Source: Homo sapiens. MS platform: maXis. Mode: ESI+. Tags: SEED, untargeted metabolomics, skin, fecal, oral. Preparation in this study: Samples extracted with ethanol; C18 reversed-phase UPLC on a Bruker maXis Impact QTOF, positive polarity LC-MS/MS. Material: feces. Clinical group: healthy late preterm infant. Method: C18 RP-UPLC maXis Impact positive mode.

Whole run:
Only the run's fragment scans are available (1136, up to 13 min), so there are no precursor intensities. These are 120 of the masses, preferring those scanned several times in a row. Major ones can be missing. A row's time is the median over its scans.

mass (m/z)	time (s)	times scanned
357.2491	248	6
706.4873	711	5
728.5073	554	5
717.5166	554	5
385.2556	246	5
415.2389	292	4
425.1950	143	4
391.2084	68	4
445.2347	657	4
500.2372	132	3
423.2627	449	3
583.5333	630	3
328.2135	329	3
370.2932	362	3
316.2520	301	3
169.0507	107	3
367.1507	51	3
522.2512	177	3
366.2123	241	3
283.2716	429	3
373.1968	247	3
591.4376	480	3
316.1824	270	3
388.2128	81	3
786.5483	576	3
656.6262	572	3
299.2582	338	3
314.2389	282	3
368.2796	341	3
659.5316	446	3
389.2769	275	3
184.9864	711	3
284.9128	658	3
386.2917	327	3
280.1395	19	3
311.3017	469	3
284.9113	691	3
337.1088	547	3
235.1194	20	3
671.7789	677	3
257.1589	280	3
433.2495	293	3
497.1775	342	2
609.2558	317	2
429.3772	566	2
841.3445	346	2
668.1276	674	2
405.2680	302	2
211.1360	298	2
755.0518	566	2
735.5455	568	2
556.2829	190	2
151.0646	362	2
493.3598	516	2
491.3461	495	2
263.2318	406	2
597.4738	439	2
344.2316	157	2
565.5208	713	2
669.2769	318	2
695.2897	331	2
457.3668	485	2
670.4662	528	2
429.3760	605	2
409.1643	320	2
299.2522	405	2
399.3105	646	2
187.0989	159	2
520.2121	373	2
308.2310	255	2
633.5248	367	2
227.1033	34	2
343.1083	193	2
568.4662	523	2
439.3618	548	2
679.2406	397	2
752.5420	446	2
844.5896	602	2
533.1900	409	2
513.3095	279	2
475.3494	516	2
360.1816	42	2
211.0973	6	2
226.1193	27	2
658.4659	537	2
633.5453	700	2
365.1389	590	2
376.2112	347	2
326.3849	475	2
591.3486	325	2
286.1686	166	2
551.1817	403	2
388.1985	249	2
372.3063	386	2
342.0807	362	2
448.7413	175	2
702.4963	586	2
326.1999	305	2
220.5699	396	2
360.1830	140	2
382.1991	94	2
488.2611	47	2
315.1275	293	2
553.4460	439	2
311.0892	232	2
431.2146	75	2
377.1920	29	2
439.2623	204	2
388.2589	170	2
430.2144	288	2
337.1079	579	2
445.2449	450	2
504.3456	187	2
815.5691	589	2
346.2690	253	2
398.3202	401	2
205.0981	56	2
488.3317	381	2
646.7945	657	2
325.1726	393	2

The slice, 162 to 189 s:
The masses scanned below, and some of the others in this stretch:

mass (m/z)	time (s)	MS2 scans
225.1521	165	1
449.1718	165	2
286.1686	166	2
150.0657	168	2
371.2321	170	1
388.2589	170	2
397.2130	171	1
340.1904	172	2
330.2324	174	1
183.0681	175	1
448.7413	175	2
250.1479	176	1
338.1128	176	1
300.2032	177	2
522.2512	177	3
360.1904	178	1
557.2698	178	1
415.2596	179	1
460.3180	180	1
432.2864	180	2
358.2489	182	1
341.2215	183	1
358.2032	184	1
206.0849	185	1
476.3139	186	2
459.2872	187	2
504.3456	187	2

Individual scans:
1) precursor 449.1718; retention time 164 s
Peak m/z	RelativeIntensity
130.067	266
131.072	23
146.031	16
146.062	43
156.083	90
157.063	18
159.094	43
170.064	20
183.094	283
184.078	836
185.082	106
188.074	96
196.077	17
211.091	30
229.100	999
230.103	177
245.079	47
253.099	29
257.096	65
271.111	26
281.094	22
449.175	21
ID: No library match. Tentative formulas, best first: C17H29N4O8S+ 0.44; C25H25N2O6+ 0.24; C20H25N4O8+ 0.13.

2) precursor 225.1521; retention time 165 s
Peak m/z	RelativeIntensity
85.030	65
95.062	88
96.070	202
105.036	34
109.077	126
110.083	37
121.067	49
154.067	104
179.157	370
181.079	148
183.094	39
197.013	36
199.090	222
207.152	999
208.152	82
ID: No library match. Formula: undetermined. Small ions: 85.030 C4H5O2+.

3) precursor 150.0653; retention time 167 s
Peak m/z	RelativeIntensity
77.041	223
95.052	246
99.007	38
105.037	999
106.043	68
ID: Tentative composition C7H8N3O+. A better scan would help confirm this. Some main peaks are unassigned, so the spectrum may be mixed.

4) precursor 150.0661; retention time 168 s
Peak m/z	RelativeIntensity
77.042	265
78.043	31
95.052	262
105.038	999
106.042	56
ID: Tentative composition C7H8N3O+. A better scan would help confirm this. Some main peaks are unassigned, so the spectrum may be mixed.

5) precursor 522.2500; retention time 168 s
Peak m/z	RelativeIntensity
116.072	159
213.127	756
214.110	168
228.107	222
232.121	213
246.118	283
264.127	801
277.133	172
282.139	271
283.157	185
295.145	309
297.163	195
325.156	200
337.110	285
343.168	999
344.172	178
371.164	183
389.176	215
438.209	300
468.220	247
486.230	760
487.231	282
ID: C25H36N3O9+; most likely C25H35N3O9 as [M+H]+. No structure assigned. Class: Carboxylic acids and derivatives.
Chance of each structure for C25H35N3O9 [M+H]+: O=C(CNC(Cc1ccccc1)C(=O)N1CCCC1C(=O)N1CCCC1C(=O)O)C(O)C(O)C(O)CO (in silico): 0.14; O=C(O)C1CCCN1C(=O)C1CCCN1C(=O)C(Cc1ccccc1)NCC1(O)OC(CO)C(O)C1O (in silico): 0.04; other: 0.82
Annotated peaks: 116.072: C5H10NO2+; 214.110: C10H16NO4+; 232.121: C10H18NO5+; 283.157: C15H23O5+; 295.145: C18H19N2O2+; 325.156: C19H21N2O3+ (C6H15NO6 lost); 371.164: C20H23N2O5+ (C5H13NO4 lost); 389.176: C20H25N2O6+ (C5H11NO3 lost); 438.209: C24H28N3O5+; 468.220: C25H30N3O6+ (3 H2O lost); 486.230: C25H32N3O7+ (2 H2O lost)

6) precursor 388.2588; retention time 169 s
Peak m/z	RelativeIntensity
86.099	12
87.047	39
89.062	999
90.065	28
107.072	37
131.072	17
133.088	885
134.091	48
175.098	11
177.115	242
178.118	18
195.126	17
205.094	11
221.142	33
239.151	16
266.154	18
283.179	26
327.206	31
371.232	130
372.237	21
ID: C16H34O9, seen as [M+NH4]+; assigned to Octaethylene glycol, OCCOCCOCCOCCOCCOCCOCCOCCO. Class: Organooxygen compounds.
Chance of each structure for C16H34O9 [M+NH4]+: Octaethylene glycol, OCCOCCOCCOCCOCCOCCOCCOCCO: 0.93; other: 0.07
Annotated peaks: 89.062: C4H9O2+ from *CCOCCO; 133.088: C6H13O3+ from *CCOCCOCCO; 177.115: C8H17O4+ from *CCOCCOCCOCCO; 371.232: C16H35O9+ (NH3 lost)

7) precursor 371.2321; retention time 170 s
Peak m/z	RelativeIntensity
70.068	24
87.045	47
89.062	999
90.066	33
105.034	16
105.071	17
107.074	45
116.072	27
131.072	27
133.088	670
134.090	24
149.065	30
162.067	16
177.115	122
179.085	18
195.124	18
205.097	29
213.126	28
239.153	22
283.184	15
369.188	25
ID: Appears at about the same time as scan 6, and the two masses fit one molecule, C16H34O9, as [M+NH4]+ there and [M+H]+ here. So this ion is probably C16H35O9+.

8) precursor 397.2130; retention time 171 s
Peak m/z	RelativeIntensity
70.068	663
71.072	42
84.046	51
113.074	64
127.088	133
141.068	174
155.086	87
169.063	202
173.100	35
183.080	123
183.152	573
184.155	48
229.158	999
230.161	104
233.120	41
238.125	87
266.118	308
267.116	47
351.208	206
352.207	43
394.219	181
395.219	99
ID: C18H29N4O6+; most likely C18H28N4O6 as [M+H]+. No structure assigned.
Annotated peaks: 84.046: C4H6NO+; 127.088: C6H11N2O+; 141.068: C6H9N2O2+; 155.086: C12H11+; 169.063: C7H9N2O3+; 183.152: C10H19N2O+; 229.158: C11H21N2O3+ (C7H8N2O3 lost); 233.120: C14H17O3+ (C4H12N4O3 lost); 238.125: C16H16NO+; 267.116: C16H15N2O2+; 351.208: C17H27N4O4+ (CH2O2 lost)

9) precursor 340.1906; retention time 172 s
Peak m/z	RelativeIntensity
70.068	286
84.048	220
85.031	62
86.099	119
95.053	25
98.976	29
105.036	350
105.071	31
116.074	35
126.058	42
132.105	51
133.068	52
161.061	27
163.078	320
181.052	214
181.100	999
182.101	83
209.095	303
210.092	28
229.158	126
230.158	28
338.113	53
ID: C16H26N3O5+; most likely C16H25N3O5 as [M+H]+. No structure assigned.
Chance of each structure for C16H25N3O5 [M+H]+: CC(C)CC(NC(=O)C1CCCN1C(=O)C1CCC(=O)N1)C(=O)O (in silico): 0.06; CCC(C)C(NC(=O)C1CCCN1C(=O)C1CCC(=O)N1)C(=O)O (in silico): 0.05; other: 0.89
Annotated peaks: 85.031: C4H5O2+; 86.099: C5H12N+; 105.036: C7H5O+; 132.105: C6H14NO2+; 163.078: C10H11O2+ (C6H15N3O3 lost); 181.052: C9H9O4+ (C7H17N3O lost); 181.100: C9H13N2O2+ (C7H13NO3 lost); 209.095: C10H13N2O3+ (C6H13NO2 lost); 229.158: C11H21N2O3+ (C5H5NO2 lost)

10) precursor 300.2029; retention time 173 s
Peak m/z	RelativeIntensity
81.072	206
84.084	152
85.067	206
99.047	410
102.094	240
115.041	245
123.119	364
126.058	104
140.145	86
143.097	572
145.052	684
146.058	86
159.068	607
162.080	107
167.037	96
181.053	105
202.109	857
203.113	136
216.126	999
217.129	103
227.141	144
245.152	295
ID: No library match. Formula: undetermined. Small ions: 140.145 C9H18N+, 126.058 C6H8NO2+, 123.119 C9H15+, 99.047 C5H7O2+.

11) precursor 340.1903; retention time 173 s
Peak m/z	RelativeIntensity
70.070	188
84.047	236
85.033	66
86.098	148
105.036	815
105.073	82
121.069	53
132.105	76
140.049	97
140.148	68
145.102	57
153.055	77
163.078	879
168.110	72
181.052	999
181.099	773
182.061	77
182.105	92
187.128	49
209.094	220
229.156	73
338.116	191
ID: C16H26N3O5+; most likely C16H25N3O5 as [M+H]+. No structure assigned.
Chance of each structure for C16H25N3O5 [M+H]+: CC(C)CC(NC(=O)C1CCCN1C(=O)C1CCC(=O)N1)C(=O)O (in silico): 0.06; CCC(C)C(NC(=O)C1CCCN1C(=O)C1CCC(=O)N1)C(=O)O (in silico): 0.05; other: 0.89
Annotated peaks: 84.047: C4H6NO+; 86.098: C5H12N+; 105.036: C7H5O+; 132.105: C6H14NO2+; 145.102: C11H13+ (C5H13N3O5 lost); 163.078: C10H11O2+ (C6H15N3O3 lost); 181.052: C9H9O4+ (C7H17N3O lost); 181.099: C9H13N2O2+ (C7H13NO3 lost); 182.061: C12H8NO+; 209.094: C10H13N2O3+ (C6H13NO2 lost); 229.156: C11H21N2O3+ (C5H5NO2 lost)

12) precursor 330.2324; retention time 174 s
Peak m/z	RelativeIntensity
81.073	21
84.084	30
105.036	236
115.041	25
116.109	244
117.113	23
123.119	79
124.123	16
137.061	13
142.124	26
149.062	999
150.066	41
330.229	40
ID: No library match. Tentative formulas, best first: C16H33N3O2P+ 0.46; C17H32NO5+ 0.13. Small ions: 123.119 C9H15+.

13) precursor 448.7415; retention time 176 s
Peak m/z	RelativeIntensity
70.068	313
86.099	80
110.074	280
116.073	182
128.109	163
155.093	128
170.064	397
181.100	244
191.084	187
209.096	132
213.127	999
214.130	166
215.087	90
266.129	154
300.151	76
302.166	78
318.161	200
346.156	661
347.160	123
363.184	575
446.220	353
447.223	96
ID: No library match. Formula: undetermined. Small ions: 116.073 C5H10NO2+, 86.099 C5H12N+.

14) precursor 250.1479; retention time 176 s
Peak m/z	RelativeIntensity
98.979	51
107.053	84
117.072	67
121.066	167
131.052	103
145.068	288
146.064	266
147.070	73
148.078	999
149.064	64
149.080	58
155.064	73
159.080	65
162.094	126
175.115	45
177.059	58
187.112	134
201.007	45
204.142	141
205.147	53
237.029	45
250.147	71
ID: Tentative composition C14H20NO3+. A better scan would help confirm this.
Annotated peaks: 117.072: C9H9+ (C5H11NO3 lost); 121.066: C8H9O+ (C6H11NO2 lost); 131.052: C9H7O+ (C5H13NO2 lost); 145.068: C10H9O+ (C4H11NO2 lost); 148.078: C9H10NO+ (C5H10O2 lost); 159.080: C11H11O+ (C3H9NO2 lost); 162.094: C10H12NO+ (C4H8O2 lost); 187.112: C13H15O+ (CH5NO2 lost); 204.142: C13H18NO+ (CH2O2 lost); 250.147: C14H20NO3+ (precursor)

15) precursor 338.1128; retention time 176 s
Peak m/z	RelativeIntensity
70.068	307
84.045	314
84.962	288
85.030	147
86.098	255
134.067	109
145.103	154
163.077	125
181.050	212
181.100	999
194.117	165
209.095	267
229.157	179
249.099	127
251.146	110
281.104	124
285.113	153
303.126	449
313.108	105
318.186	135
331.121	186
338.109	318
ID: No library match. Formula: undetermined. Small ions: 86.098 C5H12N+, 85.030 C4H5O2+. Often a marker: 86.098 (leucine or isoleucine immonium); isomers are possible.

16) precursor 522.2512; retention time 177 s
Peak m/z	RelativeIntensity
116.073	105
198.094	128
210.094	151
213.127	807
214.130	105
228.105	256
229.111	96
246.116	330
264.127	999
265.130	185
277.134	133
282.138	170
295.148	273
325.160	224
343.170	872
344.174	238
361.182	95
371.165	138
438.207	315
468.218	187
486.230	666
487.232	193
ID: C25H36N3O9+; most likely C25H35N3O9 as [M+H]+. No structure assigned. Class: Carboxylic acids and derivatives. A better scan would help confirm this.
Chance of each structure for C25H35N3O9 [M+H]+: O=C(CNC(Cc1ccccc1)C(=O)N1CCCC1C(=O)N1CCCC1C(=O)O)C(O)C(O)C(O)CO (in silico): 0.12; O=C(O)C1CCCN1C(=O)C1CCCN1C(=O)C(Cc1ccccc1)NCC1(O)OC(CO)C(O)C1O (in silico): 0.03; other: 0.85
Annotated peaks: 116.073: C5H10NO2+; 198.094: C13H12NO+; 210.094: C14H12NO+; 228.105: C14H14NO2+; 246.116: C14H16NO3+; 264.127: C14H18NO4+; 282.138: C14H20NO5+; 371.165: C20H23N2O5+ (C5H13NO4 lost); 438.207: C24H28N3O5+; 468.218: C25H30N3O6+ (3 H2O lost); 486.230: C25H32N3O7+ (2 H2O lost)

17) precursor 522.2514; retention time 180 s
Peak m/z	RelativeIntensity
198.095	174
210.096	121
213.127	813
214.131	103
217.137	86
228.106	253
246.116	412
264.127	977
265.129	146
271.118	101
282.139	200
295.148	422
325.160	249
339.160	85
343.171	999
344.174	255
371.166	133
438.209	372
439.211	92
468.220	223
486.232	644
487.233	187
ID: C25H36N3O9+; most likely C25H35N3O9 as [M+H]+. No structure assigned. Class: Carboxylic acids and derivatives. A better scan would help confirm this.
Chance of each structure for C25H35N3O9 [M+H]+: O=C(CNC(Cc1ccccc1)C(=O)N1CCCC1C(=O)N1CCCC1C(=O)O)C(O)C(O)C(O)CO (in silico): 0.12; O=C(O)C1CCCN1C(=O)C1CCCN1C(=O)C(Cc1ccccc1)NCC1(O)OC(CO)C(O)C1O (in silico): 0.03; other: 0.85
Annotated peaks: 198.095: C13H12NO+; 210.096: C7H16NO6+; 217.137: C13H17N2O+; 228.106: C14H14NO2+; 246.116: C14H16NO3+; 264.127: C14H18NO4+; 438.209: C24H28N3O5+; 468.220: C25H30N3O6+ (3 H2O lost); 486.232: C25H32N3O7+ (2 H2O lost)

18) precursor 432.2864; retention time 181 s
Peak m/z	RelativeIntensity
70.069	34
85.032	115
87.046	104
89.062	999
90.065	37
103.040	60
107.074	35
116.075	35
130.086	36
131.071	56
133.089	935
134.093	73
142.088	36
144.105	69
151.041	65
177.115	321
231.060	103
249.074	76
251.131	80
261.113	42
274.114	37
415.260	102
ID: Ion formula C18H42NO10+; adduct and structure open. Class: Organooxygen compounds.
Annotated peaks: 87.046: C4H7O2+; 103.040: C4H7O3+; 131.071: C6H11O3+; 151.041: C8H7O3+; 177.115: C8H17O4+; 415.260: C18H39O10+ (NH3 lost)

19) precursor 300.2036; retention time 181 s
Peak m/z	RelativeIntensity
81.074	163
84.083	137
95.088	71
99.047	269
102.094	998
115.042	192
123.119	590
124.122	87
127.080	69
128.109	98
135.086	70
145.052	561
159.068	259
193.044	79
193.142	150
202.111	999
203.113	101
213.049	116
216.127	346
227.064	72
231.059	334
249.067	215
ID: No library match. Formula: undetermined. Small ions: 123.119 C9H15+, 95.088 C7H11+, 84.083 C5H10N+.

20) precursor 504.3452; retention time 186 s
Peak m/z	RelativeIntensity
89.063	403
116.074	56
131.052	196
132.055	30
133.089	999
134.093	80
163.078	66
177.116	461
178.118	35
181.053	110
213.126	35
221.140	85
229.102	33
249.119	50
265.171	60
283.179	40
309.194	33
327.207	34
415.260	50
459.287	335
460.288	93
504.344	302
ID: Ion formula C22H50NO11+; adduct and structure open. Class: Organooxygen compounds. A better scan would help confirm this.
Annotated peaks: 131.052: C9H7O+; 133.089: C6H13O3+; 163.078: C10H11O2+; 221.140: C10H21O5+; 283.179: C12H27O7+; 459.287: C20H43O11+ (C2H7N lost); 504.344: C22H50NO11+ (precursor)

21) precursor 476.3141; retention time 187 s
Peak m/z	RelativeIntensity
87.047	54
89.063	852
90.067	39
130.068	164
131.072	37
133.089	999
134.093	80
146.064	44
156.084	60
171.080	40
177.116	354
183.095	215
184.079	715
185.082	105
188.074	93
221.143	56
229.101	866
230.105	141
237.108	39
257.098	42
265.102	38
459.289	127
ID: Tentative composition C20H46NO11+.

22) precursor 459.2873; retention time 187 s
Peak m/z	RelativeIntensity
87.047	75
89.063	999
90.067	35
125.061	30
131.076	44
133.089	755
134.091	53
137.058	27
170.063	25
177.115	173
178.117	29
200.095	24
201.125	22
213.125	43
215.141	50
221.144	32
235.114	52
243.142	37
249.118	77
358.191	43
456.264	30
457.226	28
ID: Tentative composition C20H43O11+. A better scan would help confirm this. Some main peaks are unassigned, so the spectrum may be mixed.

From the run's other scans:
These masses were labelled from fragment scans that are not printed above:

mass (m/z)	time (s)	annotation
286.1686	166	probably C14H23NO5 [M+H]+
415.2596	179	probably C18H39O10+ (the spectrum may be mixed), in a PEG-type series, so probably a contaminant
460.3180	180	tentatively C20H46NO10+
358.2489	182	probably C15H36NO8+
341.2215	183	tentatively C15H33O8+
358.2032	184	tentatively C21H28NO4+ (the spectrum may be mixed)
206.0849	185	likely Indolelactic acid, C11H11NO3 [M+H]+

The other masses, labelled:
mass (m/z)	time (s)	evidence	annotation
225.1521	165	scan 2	unassigned
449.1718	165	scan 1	unassigned
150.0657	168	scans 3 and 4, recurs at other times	tentatively C7H8N3O+ (the spectrum may be mixed) (perhaps background, or a peak's tail)
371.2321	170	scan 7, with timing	probably [M+H]+ of the molecule that gives 388.2589 (Octaethylene glycol), usually a lab contaminant
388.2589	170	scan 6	Octaethylene glycol, C16H34O9 [M+NH4]+, usually a lab contaminant
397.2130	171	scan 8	probably C18H28N4O6 [M+H]+
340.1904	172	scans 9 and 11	probably C16H25N3O5 [M+H]+
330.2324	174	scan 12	unassigned
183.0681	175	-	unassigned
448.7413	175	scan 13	unassigned
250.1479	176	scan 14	tentatively C14H20NO3+
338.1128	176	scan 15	unassigned
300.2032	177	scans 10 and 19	unassigned
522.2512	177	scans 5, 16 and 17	probably C25H35N3O9 [M+H]+
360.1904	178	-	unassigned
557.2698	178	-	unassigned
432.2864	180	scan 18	C18H42NO10+
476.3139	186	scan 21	tentatively C20H46NO11+
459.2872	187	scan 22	tentatively C20H43O11+ (the spectrum may be mixed), in a PEG-type series, so probably a contaminant
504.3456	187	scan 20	probably C22H50NO11+

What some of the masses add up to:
- At 170 s, 2 masses probably come from one molecule, Octaethylene glycol (C16H34O9), usually a lab contaminant: 388.2589 [M+NH4]+ and 371.2321 [M+H]+.